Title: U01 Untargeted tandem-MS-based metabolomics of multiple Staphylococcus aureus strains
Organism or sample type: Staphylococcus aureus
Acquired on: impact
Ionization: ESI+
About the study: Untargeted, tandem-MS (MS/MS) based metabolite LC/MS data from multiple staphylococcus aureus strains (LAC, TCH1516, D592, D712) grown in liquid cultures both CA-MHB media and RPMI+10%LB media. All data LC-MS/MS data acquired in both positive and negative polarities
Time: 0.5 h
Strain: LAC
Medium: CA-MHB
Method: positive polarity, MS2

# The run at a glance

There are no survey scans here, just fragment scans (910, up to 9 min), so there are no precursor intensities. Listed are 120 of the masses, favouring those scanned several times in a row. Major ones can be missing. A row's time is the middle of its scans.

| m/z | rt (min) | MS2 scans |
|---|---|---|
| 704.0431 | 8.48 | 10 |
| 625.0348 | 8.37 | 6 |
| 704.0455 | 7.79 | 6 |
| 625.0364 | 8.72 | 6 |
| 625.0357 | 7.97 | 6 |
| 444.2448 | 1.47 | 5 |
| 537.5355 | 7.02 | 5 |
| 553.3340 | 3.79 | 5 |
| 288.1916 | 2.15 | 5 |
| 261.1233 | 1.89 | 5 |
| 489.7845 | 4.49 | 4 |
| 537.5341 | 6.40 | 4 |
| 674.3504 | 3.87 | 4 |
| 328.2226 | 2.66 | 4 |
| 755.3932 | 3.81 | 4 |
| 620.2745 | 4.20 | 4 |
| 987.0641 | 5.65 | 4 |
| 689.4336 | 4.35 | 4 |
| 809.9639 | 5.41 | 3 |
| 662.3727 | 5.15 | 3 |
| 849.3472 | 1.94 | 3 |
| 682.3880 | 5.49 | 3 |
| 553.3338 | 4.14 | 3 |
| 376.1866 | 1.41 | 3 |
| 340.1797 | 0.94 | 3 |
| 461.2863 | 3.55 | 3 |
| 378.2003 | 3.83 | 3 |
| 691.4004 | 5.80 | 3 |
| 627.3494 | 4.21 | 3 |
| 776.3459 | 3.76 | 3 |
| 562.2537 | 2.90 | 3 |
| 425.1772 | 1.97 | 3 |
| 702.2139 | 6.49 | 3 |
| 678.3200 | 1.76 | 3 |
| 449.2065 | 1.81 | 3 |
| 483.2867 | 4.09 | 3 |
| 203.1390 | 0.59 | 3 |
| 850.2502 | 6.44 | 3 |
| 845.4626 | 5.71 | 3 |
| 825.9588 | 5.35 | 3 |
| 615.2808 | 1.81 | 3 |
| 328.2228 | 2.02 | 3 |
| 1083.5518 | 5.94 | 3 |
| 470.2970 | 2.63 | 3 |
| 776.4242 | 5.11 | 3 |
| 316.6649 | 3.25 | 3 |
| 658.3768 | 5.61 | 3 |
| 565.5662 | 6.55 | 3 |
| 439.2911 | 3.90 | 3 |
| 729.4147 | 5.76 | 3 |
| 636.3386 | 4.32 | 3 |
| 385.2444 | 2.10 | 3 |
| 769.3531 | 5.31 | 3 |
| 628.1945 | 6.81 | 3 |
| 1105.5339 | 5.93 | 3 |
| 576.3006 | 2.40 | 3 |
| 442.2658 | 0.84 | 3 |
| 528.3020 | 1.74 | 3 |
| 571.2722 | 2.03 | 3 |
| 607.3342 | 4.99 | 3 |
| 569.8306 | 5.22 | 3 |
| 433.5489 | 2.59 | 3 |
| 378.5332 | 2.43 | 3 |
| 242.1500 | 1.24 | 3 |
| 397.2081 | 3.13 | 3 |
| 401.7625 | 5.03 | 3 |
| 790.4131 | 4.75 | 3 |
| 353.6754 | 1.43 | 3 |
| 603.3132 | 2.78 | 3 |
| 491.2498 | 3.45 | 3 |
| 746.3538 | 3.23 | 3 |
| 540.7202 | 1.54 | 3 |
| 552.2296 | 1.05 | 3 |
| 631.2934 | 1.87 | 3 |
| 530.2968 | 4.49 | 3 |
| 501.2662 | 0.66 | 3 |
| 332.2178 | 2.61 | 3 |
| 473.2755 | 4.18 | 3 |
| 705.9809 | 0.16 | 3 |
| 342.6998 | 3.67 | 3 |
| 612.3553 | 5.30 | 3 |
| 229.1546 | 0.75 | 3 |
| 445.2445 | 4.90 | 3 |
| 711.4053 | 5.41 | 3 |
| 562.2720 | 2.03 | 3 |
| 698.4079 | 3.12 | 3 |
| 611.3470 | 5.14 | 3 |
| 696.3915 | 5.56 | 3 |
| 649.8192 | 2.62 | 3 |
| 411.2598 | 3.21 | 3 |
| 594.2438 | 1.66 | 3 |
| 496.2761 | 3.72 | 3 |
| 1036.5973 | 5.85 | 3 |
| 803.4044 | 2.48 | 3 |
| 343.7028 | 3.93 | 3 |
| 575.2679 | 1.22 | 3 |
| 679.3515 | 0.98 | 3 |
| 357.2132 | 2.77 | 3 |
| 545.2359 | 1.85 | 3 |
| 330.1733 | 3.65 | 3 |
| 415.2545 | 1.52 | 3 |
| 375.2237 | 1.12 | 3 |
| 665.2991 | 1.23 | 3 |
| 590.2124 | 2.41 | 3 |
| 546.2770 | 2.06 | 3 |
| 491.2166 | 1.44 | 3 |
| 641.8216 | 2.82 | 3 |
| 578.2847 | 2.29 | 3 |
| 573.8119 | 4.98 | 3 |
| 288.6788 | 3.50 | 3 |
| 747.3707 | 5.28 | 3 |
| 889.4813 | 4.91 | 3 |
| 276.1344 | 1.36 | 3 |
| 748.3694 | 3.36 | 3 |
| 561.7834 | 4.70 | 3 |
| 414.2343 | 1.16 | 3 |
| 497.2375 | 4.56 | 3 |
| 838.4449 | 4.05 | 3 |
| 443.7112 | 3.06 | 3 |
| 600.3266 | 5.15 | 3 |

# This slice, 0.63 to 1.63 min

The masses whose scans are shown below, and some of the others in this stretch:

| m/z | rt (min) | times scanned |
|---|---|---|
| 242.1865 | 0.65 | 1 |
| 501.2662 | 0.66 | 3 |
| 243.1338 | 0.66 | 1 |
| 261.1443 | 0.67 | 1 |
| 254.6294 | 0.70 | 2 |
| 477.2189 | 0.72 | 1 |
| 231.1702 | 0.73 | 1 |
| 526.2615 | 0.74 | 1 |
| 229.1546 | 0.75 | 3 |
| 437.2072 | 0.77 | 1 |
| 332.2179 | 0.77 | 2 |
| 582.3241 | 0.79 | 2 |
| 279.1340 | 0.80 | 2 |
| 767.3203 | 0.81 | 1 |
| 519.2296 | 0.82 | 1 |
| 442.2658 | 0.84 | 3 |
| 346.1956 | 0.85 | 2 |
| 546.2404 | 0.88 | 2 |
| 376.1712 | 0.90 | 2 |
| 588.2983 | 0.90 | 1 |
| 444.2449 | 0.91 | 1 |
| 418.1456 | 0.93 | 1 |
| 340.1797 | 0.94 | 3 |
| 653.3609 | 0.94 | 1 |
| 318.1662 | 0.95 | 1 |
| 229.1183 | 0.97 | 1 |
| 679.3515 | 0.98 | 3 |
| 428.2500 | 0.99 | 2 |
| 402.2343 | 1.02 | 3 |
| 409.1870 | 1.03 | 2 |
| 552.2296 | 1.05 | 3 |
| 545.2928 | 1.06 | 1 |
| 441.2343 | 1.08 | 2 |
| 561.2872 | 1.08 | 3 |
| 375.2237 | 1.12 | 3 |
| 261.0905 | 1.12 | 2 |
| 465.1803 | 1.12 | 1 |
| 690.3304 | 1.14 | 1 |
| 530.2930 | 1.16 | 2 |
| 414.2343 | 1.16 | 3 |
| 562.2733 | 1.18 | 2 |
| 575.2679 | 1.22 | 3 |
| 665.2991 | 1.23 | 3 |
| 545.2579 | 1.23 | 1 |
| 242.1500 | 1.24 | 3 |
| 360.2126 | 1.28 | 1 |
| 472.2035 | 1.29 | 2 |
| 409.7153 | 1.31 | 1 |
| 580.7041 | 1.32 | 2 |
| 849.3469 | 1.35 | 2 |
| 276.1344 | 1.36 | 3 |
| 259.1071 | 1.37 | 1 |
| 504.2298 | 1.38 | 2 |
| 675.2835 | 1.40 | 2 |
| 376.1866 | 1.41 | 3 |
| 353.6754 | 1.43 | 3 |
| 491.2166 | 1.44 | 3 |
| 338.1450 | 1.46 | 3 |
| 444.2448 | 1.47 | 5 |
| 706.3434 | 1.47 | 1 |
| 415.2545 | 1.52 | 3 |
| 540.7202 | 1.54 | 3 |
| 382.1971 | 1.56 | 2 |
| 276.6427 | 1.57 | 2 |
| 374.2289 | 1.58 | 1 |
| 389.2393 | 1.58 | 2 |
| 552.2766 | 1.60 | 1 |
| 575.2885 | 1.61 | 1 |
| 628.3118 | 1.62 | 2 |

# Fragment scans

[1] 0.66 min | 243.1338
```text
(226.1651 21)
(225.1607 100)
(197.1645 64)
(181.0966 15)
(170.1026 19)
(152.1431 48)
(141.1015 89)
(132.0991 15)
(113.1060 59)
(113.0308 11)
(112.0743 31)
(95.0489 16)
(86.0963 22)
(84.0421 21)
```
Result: Best ion formula, uncertain: C11H19N2O4+. Confidence 0.59.
Peaks:
86.0963: C5H12N+
95.0489: C6H7O+
112.0743: C6H10NO+
113.1060: C6H13N2+
141.1015: C7H13N2O+
152.1431: C10H18N+
181.0966: C9H13N2O2+

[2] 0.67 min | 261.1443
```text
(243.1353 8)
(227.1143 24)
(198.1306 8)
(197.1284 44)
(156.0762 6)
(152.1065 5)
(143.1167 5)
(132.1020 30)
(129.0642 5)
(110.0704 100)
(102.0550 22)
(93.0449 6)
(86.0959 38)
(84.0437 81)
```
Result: Ion formula C11H21N2O5+; adduct and structure open. Confidence 0.99.
Peaks:
84.0437: C4H6NO+
86.0959: C5H12N+
93.0449: C5H5N2+
102.0550: C4H8NO2+
129.0642: C5H9N2O2+
132.1020: C6H14NO2+
143.1167: C7H15N2O+
152.1065: C9H14NO+
197.1284: C10H17N2O2+

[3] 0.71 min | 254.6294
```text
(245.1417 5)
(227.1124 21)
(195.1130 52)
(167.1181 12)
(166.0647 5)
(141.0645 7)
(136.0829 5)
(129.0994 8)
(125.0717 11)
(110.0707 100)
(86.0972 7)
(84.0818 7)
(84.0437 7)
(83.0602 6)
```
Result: No annotation.

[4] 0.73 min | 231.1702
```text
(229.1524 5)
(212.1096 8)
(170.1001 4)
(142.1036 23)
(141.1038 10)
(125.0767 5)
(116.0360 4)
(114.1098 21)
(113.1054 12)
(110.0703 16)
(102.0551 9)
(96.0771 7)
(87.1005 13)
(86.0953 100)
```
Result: Ion C11H23N2O3+, likely [M+H]+ of C11H22N2O3; structure open. Confidence 0.84.
Peaks:
86.0953: C5H12N+
102.0551: C4H8NO2+
113.1054: C6H13N2+

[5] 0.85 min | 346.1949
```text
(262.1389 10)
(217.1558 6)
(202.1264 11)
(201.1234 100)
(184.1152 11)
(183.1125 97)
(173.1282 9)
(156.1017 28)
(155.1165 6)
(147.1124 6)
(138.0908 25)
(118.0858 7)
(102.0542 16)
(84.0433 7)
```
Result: Ion C15H28N3O6+, likely [M+H]+ of C15H27N3O6; structure open. Confidence 0.85.
Peaks:
84.0433: C4H6NO+
102.0542: C4H8NO2+
118.0858: C5H12NO2+
138.0908: C8H12NO+
147.1124: C6H15N2O2+
155.1165: C8H15N2O+
156.1017: C8H14NO2+
173.1282: C8H17N2O2+
183.1125: C9H15N2O2+
201.1234: C9H17N2O3+
262.1389: C10H20N3O5+
Chance of each structure for C15H27N3O6 [M+H]+:
0.47 Glu-Val-Val, CC(C)C(NC(=O)C(NC(=O)C(N)CCC(=O)O)C(C)C)C(=O)O
0.53 none of these

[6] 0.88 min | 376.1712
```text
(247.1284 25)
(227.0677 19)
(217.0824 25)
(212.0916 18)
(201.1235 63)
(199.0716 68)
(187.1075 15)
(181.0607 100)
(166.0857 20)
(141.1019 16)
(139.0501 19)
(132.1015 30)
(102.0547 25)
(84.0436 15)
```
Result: [M+H]+ of C15H25N3O8; a weak lead is Glu-Asp-Leu, CC(C)CC(NC(=O)C(CC(=O)O)NC(=O)C(N)CCC(=O)O)C(=O)O or something close to it. Confidence 0.50.
Peaks:
84.0436: C4H6NO+
102.0547: C4H8NO2+
132.1015: C6H14NO2+
139.0501: C6H7N2O2+
141.1019: C7H13N2O+
166.0857: C9H12NO2+
181.0607: C8H9N2O3+
187.1075: C8H15N2O3+
199.0716: C8H11N2O4+
201.1235: C9H17N2O3+
212.0916: C10H14NO4+
217.0824: C8H13N2O5+
247.1284: C10H19N2O5+
Chance of each structure for C15H25N3O8 [M+H]+:
0.18 Glu-Asp-Leu, CC(C)CC(NC(=O)C(CC(=O)O)NC(=O)C(N)CCC(=O)O)C(=O)O
0.08 Glu-Asp-Ile, CCC(C)C(NC(=O)C(CC(=O)O)NC(=O)C(N)CCC(=O)O)C(=O)O
0.74 none of these

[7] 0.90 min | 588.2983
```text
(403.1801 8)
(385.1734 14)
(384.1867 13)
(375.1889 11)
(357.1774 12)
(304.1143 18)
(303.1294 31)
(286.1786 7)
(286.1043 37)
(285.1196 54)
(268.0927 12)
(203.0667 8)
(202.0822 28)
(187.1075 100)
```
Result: Ion C24H42N7O10+, likely [M+H]+ of C24H41N7O10; structure open. Confidence 0.90. Likely class: Carboxylic acids and derivatives.
Peaks:
187.1075: C8H15N2O3+
286.1786: C18H24NO2+
357.1774: C15H25N4O6+
375.1889: C20H27N2O5+
385.1734: C21H25N2O5+
403.1801: C16H27N4O8+

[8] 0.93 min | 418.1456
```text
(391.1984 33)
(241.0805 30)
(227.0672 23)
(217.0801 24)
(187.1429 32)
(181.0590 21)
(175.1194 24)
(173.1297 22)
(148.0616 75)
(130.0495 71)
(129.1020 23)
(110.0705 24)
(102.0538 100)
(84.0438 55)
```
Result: Ion C16H24N3O10+, likely [M+H]+ of C16H23N3O10; structure open. A better scan would help confirm this. Confidence 0.73.
Peaks:
84.0438: C4H6NO+
102.0538: C4H8NO2+
110.0705: C5H8N3+
129.1020: C6H13N2O+
130.0495: C5H8NO3+
181.0590: C8H9N2O3+
187.1429: C9H19N2O2+
217.0801: C8H13N2O5+
241.0805: C10H13N2O5+

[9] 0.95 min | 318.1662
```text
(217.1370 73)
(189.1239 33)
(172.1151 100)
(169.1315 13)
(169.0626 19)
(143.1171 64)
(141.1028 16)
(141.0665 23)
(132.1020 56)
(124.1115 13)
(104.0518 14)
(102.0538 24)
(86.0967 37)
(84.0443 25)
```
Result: Ion C13H24N3O6+, likely [M+H]+ of C13H23N3O6; structure open. A better scan would help confirm this. Confidence 0.93.
Peaks:
84.0443: C4H6NO+
86.0967: C5H12N+
102.0538: C4H8NO2+
124.1115: C8H14N+
132.1020: C6H14NO2+
141.0665: C6H9N2O2+
141.1028: C7H13N2O+
143.1171: C7H15N2O+
169.1315: C9H17N2O+
189.1239: C8H17N2O3+

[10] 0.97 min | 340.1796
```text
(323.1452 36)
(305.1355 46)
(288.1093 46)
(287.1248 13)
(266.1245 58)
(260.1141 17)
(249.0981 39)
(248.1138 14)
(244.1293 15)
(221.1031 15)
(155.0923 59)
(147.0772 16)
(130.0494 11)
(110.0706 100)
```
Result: Likely metal adduct ion. Confidence 0.62.

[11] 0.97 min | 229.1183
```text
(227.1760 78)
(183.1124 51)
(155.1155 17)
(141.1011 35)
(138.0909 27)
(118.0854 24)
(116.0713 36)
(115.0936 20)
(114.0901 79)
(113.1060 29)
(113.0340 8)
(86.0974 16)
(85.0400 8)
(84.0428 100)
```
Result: Ion C10H17N2O4+, likely [M+H]+ of C10H16N2O4; structure open. Confidence 0.83.
Peaks:
84.0428: C4H6NO+
85.0400: C3H5N2O+
86.0974: C5H12N+
113.0340: C4H5N2O2+
113.1060: C6H13N2+
114.0901: C6H12NO+
116.0713: C5H10NO2+
118.0854: C5H12NO2+
138.0909: C8H12NO+
141.1011: C7H13N2O+
183.1124: C9H15N2O2+

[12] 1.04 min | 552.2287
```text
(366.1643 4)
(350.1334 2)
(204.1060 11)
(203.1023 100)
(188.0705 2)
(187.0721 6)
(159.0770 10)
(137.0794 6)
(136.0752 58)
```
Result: [M+H]+ of C24H33N5O10; a weak lead is CC(NC(=O)C(N)CC(=O)O)C(=O)NC(Cc1ccc(O)cc1)C(=O)N1CCCC1C(=O)NC(CO)C(=O)O or something close to it. Confidence 0.55.
Peaks:
136.0752: C8H10NO+
159.0770: C6H11N2O3+
203.1023: C8H15N2O4+
366.1643: C17H24N3O6+

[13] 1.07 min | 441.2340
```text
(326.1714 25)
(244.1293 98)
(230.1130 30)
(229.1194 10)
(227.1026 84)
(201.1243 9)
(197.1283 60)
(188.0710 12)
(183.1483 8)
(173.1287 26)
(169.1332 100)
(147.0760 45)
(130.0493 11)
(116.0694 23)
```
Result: Ion C20H33N4O7+, likely [M+H]+ of C20H32N4O7; structure open. A better scan would help confirm this. Confidence 0.77.
Peaks:
116.0694: C5H10NO2+
130.0493: C5H8NO3+
147.0760: C5H11N2O3+
169.1332: C9H17N2O+
173.1287: C8H17N2O2+
183.1483: C10H19N2O+
188.0710: C11H10NO2+
197.1283: C10H17N2O2+
227.1026: C10H15N2O4+
230.1130: C9H16N3O4+
326.1714: C15H24N3O5+

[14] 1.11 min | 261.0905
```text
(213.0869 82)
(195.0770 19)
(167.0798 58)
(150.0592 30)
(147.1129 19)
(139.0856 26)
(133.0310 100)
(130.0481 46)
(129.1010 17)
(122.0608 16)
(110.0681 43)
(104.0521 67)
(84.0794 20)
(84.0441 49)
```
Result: Ion C10H17N2O4S+, likely [M+H]+ of C10H16N2O4S; structure open. Confidence 0.82. Likely class: Carboxylic acids and derivatives.
Peaks:
84.0441: C4H6NO+
84.0794: C5H10N+
104.0521: C4H10NS+
122.0608: C7H8NO+
129.1010: C6H13N2O+
130.0481: C5H8NO3+
133.0310: C5H9O2S+
139.0856: C7H11N2O+
147.1129: C6H15N2O2+
167.0798: C8H11N2O2+
195.0770: C9H11N2O3+
213.0869: C9H13N2O4+
Chance of each structure for C10H16N2O4S [M+H]+:
0.36 PyroGlu-Met, CSCCC(NC(=O)C1CCC(=O)N1)C(=O)O
0.64 none of these

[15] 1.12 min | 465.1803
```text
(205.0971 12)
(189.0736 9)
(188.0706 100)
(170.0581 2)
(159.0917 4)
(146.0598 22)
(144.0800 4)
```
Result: Best ion formula, uncertain: C21H29N4O6S+. Confidence 0.61.
Peaks:
144.0800: C10H10N+
146.0598: C9H8NO+
159.0917: C10H11N2+
188.0706: C11H10NO2+
205.0971: C11H13N2O2+
Chance of each structure for C21H28N4O6S [M+H]+:
0.15 CSCCC(NC(=O)C(N)CCC(=O)O)C(=O)NC(Cc1c[nH]c2ccccc12)C(=O)O
0.10 CSCCC(N)C(=O)NC(CCC(=O)O)C(=O)NC(Cc1c[nH]c2ccccc12)C(=O)O
0.75 none of these

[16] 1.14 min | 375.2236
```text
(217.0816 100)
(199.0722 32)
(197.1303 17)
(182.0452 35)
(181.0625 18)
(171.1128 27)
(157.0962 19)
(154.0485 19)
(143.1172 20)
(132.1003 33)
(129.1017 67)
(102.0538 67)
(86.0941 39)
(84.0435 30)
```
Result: Ion C16H31N4O6+, likely [M+H]+ of C16H30N4O6; structure open. Confidence 0.78.
Peaks:
84.0435: C4H6NO+
102.0538: C4H8NO2+
129.1017: C6H13N2O+
132.1003: C6H14NO2+
143.1172: C7H15N2O+
154.0485: C7H8NO3+
157.0962: C7H13N2O2+
171.1128: C8H15N2O2+
182.0452: C8H8NO4+
217.0816: C8H13N2O5+

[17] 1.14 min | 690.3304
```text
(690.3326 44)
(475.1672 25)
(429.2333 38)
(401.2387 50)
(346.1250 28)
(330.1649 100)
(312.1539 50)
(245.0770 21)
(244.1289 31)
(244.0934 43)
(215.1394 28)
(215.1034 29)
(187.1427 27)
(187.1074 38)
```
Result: Ion C28H48N7O13+, likely [M+H]+ of C28H47N7O13; structure open. Confidence 0.81.
Peaks:
187.1074: C8H15N2O3+
187.1427: C9H19N2O2+
215.1394: C10H19N2O3+
475.1672: C18H27N4O11+
690.3326: precursor

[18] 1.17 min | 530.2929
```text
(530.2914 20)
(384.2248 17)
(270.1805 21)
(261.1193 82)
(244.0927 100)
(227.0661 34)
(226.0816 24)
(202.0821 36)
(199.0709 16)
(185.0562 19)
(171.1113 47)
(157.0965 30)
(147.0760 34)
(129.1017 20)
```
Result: [M+H]+ of C22H39N7O8; a weak lead is CCC(C)C(N)C(=O)NCC(=O)NC(C(=O)NC(CC(N)=O)C(=O)NC(CCC(N)=O)C(=O)O)C(C)C or something close to it. Confidence 0.51.
Peaks:
129.1017: C6H13N2O+
147.0760: C5H11N2O3+
157.0965: C7H13N2O2+
171.1113: C8H15N2O2+
270.1805: C13H24N3O3+
530.2914: precursor
Chance of each structure for C22H39N7O8 [M+H]+:
0.14 CCC(C)C(N)C(=O)NCC(=O)NC(C(=O)NC(CC(N)=O)C(=O)NC(CCC(N)=O)C(=O)O)C(C)C
0.03 CC(C)CC(N)C(=O)NCC(=O)NC(C(=O)NC(CC(N)=O)C(=O)NC(CCC(N)=O)C(=O)O)C(C)C (in silico)
0.83 none of these

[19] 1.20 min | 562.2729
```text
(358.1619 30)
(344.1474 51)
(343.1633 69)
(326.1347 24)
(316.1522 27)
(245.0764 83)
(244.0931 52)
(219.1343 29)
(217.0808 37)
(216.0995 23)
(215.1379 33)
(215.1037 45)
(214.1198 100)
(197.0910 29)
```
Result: Ion C23H40N5O11+, likely [M+H]+ of C23H39N5O11; structure open. Confidence 0.80.
Peaks:
197.0910: C9H13N2O3+
215.1379: C10H19N2O3+
217.0808: C8H13N2O5+
219.1343: C9H19N2O4+
245.0764: C9H13N2O6+
326.1347: C14H20N3O6+

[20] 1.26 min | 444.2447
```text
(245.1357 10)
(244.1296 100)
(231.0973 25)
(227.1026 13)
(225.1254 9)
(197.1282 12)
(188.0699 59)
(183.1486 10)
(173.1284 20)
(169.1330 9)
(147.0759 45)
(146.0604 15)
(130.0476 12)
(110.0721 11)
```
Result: Best ion formula, uncertain: C19H34N5O7+. Confidence 0.56.
Peaks:
146.0604: C9H8NO+
147.0759: C5H11N2O3+
169.1330: C9H17N2O+
173.1284: C8H17N2O2+
183.1486: C10H19N2O+
188.0699: C11H10NO2+
197.1282: C10H17N2O2+
225.1254: C16H17O+
227.1026: C10H15N2O4+
231.0973: C9H15N2O5+

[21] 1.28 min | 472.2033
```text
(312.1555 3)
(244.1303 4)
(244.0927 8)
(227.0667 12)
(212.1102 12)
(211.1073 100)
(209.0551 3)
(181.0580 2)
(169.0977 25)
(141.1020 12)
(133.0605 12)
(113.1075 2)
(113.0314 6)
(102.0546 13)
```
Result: Best ion formula, uncertain: C19H30N5O9+. Confidence 0.59.
Peaks:
102.0546: C4H8NO2+
133.0605: C4H9N2O3+
141.1020: C7H13N2O+
169.0977: C8H13N2O2+
211.1073: C10H15N2O3+
227.0667: C9H11N2O5+
244.0927: C9H14N3O5+

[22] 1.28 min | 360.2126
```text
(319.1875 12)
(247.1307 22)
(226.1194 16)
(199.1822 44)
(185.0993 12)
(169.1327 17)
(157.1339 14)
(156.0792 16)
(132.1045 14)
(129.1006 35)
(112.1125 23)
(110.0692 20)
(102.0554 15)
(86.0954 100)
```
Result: Ion formula C16H30N3O6+; adduct and structure open. A better scan would help confirm this. Confidence 0.92.
Peaks:
86.0954: C5H12N+
102.0554: C4H8NO2+
112.1125: C7H14N+
129.1006: C6H13N2O+
156.0792: C11H10N+
157.1339: C8H17N2O+
169.1327: C9H17N2O+
247.1307: C15H19O3+
319.1875: C14H27N2O6+
Chance of each structure for C16H29N3O6 [M+H]+:
0.15 Leu-Leu-Asp, CC(C)CC(N)C(=O)NC(CC(C)C)C(=O)NC(CC(=O)O)C(=O)O
0.07 Ile-Leu-Asp, CCC(C)C(N)C(=O)NC(CC(C)C)C(=O)NC(CC(=O)O)C(=O)O
0.06 Leu-Asp-Leu, CC(C)CC(N)C(=O)NC(CC(=O)O)C(=O)NC(CC(C)C)C(=O)O
0.06 Ile-Ile-Asp, CCC(C)C(N)C(=O)NC(C(=O)NC(CC(=O)O)C(=O)O)C(C)CC
0.05 Leu-Ile-Asp, CCC(C)C(NC(=O)C(N)CC(C)C)C(=O)NC(CC(=O)O)C(=O)O
0.61 none of these

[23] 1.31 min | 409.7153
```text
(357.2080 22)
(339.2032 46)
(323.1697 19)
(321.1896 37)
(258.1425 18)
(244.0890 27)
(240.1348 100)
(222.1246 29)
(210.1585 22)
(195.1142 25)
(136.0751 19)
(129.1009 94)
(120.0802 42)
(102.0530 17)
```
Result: By mass alone: 120.0802 C8H10N+. Often a marker: 120.0802 (phenylalanine immonium); isomers are possible.

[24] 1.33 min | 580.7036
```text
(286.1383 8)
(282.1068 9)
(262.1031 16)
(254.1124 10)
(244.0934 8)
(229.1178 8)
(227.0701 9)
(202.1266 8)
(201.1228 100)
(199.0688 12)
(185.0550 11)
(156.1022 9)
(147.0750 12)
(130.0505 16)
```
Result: By mass alone: 156.1022 C8H14NO2+, 147.0750 C5H11N2O3+.

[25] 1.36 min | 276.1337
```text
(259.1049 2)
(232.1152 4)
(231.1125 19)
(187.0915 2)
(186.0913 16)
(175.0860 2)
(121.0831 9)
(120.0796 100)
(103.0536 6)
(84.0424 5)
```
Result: [M+H]+ of C14H17N3O3; a weak lead is Cyclo(S-Phe-S-Gln), NC(=O)CCC1NC(=O)C(Cc2ccccc2)NC1=O or something close to it. Confidence 0.66.
Peaks:
103.0536: C8H7+
120.0796: C8H10N+
186.0913: C12H12NO+
231.1125: C13H15N2O2+

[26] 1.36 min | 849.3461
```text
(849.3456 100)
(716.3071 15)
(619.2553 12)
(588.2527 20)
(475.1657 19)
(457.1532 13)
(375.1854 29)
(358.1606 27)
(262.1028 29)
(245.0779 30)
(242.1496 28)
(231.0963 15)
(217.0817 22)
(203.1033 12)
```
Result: Best ion formula, uncertain: C33H53N8O18+. Confidence 0.67.
Peaks:
242.1496: C11H20N3O3+
849.3456: precursor

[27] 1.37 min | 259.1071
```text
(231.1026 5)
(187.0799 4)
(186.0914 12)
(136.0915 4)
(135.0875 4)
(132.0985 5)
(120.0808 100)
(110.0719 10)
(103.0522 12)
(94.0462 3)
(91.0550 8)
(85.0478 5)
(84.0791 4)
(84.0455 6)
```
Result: Elutes with scan 25, and the two masses fit one molecule, C14H17N3O3, as [M+H]+ there and [M+H-NH3]+ here. The ion is then C14H15N2O3+.
Peaks:
84.0791: C5H10N+
91.0550: C7H7+
120.0808: C8H10N+
186.0914: C12H12NO+

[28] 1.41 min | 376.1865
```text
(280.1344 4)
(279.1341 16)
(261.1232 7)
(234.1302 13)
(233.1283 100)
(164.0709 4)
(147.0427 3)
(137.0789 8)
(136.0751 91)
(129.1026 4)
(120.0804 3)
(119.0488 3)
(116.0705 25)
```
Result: [M+H]+ of C19H25N3O5; a weak lead is Pro-Tyr-Pro, O=C(NC(Cc1ccc(O)cc1)C(=O)N1CCCC1C(=O)O)C1CCCN1 or something close to it. Confidence 0.64. Likely class: Polypeptides.
Peaks:
116.0705: C5H10NO2+
136.0751: C8H10NO+
233.1283: C13H17N2O2+
261.1232: C14H17N2O3+
279.1341: C14H19N2O4+

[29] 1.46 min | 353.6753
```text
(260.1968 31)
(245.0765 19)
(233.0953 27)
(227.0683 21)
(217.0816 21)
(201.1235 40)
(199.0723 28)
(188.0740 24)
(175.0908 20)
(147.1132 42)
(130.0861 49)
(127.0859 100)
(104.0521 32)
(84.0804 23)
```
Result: By mass alone: 84.0804 C5H10N+. Often a marker: 84.0804 (lysine or pipecolate immonium); isomers are possible.

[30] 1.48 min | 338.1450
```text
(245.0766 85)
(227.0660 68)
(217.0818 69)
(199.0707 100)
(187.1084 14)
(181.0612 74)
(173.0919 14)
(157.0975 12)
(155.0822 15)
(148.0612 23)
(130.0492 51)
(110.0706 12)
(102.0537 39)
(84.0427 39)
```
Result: By mass alone: 130.0492 C5H8NO3+, 102.0537 C4H8NO2+.

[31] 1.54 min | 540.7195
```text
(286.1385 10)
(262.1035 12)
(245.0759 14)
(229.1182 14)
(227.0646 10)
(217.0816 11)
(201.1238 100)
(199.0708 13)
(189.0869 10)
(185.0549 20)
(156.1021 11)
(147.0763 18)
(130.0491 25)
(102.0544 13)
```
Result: By mass alone: 156.1021 C8H14NO2+, 130.0491 C5H8NO3+, 102.0544 C4H8NO2+.

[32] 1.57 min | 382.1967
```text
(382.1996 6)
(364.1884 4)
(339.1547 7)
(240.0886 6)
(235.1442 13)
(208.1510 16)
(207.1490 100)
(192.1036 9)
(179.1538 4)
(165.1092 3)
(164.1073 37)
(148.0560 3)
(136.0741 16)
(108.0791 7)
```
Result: Best ion formula, uncertain: C18H28N3O6+. Confidence 0.69.
Peaks:
108.0791: C7H10N+
136.0741: C8H10NO+
164.1073: C10H14NO+
207.1490: C12H19N2O+
235.1442: C13H19N2O2+
339.1547: C16H23N2O6+
382.1996: precursor

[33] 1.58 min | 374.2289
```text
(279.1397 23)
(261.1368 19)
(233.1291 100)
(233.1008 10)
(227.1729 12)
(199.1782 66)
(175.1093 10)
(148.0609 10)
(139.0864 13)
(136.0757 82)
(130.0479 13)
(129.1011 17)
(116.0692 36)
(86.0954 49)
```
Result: Ion C17H32N3O6+, likely [M+H]+ of C17H31N3O6; structure open. A better scan would help confirm this. Confidence 0.81.
Peaks:
86.0954: C5H12N+
116.0692: C5H10NO2+
129.1011: C6H13N2O+
130.0479: C5H8NO3+
136.0757: C8H10NO+
139.0864: C7H11N2O+
148.0609: C5H10NO4+
199.1782: C11H23N2O+
227.1729: C12H23N2O2+
233.1008: C10H17O6+
Chance of each structure for C17H31N3O6 [M+H]+:
0.16 Leu-Leu-Glu, CC(C)CC(N)C(=O)NC(CC(C)C)C(=O)NC(CCC(=O)O)C(=O)O
0.09 Ile-Ile-Glu, CCC(C)C(N)C(=O)NC(C(=O)NC(CCC(=O)O)C(=O)O)C(C)CC
0.06 Leu-Ile-Glu, CCC(C)C(NC(=O)C(N)CC(C)C)C(=O)NC(CCC(=O)O)C(=O)O
0.06 Ile-Leu-Glu, CCC(C)C(N)C(=O)NC(CC(C)C)C(=O)NC(CCC(=O)O)C(=O)O
0.63 none of these

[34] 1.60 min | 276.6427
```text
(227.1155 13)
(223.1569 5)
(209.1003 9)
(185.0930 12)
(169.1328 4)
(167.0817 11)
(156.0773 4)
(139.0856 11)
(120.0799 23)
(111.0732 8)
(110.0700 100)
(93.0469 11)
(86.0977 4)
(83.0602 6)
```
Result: Unassigned.

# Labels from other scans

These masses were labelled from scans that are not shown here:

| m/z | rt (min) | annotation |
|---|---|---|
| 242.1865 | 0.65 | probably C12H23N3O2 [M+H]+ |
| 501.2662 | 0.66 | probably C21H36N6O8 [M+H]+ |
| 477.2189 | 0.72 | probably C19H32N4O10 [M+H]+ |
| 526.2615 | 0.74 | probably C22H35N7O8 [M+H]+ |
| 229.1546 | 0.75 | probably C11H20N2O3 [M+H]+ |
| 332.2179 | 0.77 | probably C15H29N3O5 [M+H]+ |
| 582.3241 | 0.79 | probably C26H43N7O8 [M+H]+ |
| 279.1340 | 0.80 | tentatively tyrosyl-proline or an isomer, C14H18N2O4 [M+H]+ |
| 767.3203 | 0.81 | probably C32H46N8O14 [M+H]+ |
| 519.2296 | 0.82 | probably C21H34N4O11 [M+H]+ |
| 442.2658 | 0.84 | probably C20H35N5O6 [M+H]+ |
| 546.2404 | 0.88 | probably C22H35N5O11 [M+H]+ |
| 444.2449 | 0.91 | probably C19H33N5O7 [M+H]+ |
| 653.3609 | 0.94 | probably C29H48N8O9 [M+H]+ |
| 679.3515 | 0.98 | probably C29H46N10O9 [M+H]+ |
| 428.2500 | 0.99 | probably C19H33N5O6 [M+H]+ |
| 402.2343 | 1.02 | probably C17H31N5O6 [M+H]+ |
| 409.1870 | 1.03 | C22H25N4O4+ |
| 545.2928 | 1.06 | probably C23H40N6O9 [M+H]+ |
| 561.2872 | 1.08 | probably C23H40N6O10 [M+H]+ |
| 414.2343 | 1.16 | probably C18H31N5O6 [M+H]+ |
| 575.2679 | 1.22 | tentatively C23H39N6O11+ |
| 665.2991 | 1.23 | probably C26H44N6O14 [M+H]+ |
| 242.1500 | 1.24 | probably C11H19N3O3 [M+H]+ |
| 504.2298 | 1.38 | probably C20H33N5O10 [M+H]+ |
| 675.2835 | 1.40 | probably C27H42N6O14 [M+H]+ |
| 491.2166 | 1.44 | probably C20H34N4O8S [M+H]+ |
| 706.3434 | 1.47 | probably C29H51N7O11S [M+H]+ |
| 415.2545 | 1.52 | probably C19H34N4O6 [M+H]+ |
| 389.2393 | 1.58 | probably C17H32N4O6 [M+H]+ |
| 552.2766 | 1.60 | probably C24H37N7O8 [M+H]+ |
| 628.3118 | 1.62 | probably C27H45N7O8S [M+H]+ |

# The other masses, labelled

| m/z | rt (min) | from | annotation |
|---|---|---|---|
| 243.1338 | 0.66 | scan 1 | tentatively C11H19N2O4+ |
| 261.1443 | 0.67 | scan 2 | C11H21N2O5+ |
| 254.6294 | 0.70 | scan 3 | unlabelled |
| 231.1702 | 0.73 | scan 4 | probably C11H22N2O3 [M+H]+ |
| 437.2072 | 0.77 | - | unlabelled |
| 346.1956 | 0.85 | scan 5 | probably C15H27N3O6 [M+H]+ |
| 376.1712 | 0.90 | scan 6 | tentatively Glu-Asp-Leu or an isomer, C15H25N3O8 [M+H]+ |
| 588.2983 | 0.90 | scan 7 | probably C24H41N7O10 [M+H]+ |
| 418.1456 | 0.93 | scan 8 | probably C16H23N3O10 [M+H]+ |
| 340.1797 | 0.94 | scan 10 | probably a metal adduct ion |
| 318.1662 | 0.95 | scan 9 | probably C13H23N3O6 [M+H]+ |
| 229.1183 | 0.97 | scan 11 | probably C10H16N2O4 [M+H]+ |
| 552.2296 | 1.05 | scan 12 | tentatively CC(NC(=O)C(N)CC(=O)O)C(=O)NC(Cc1ccc(O)cc1)C(=O)N1CCCC1C(=O)NC(CO)C(=O)O or an isomer, C24H33N5O10 [M+H]+ |
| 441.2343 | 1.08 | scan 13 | probably C20H32N4O7 [M+H]+ |
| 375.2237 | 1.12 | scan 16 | probably C16H30N4O6 [M+H]+ |
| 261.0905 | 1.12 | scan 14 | probably C10H16N2O4S [M+H]+ |
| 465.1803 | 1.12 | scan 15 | tentatively C21H29N4O6S+ |
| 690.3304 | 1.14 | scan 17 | probably C28H47N7O13 [M+H]+ |
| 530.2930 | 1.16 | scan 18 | tentatively CCC(C)C(N)C(=O)NCC(=O)NC(C(=O)NC(CC(N)=O)C(=O)NC(CCC(N)=O)C(=O)O)C(C)C or an isomer, C22H39N7O8 [M+H]+ |
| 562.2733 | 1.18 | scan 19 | probably C23H39N5O11 [M+H]+ |
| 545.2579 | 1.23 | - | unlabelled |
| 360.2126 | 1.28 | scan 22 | probably C16H30N3O6+ |
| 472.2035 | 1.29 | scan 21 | tentatively C19H30N5O9+ |
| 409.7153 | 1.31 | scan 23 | unlabelled |
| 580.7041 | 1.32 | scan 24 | unlabelled |
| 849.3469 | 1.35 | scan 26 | tentatively C33H53N8O18+ |
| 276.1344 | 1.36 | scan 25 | tentatively Cyclo(S-Phe-S-Gln) or an isomer, C14H17N3O3 [M+H]+ |
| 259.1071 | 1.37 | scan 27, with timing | probably [M+H-NH3]+ of the molecule that gives 276.1344 (tentatively Cyclo(S-Phe-S-Gln) or an isomer) |
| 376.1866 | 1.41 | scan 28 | tentatively Pro-Tyr-Pro or an isomer, C19H25N3O5 [M+H]+ |
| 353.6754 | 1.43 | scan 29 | unlabelled |
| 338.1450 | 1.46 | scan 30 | unlabelled |
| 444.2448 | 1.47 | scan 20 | tentatively C19H34N5O7+ |
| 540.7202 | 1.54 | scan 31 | unlabelled |
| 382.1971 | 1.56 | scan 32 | tentatively C18H28N3O6+ |
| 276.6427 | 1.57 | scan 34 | unlabelled |
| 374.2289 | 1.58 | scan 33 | probably C17H31N3O6 [M+H]+ |
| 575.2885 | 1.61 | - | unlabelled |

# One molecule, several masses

- At 1.36 min, 2 masses probably come from one molecule, tentatively Cyclo(S-Phe-S-Gln) or an isomer (C14H17N3O3): 276.1344 [M+H]+ and 259.1071 [M+H-NH3]+.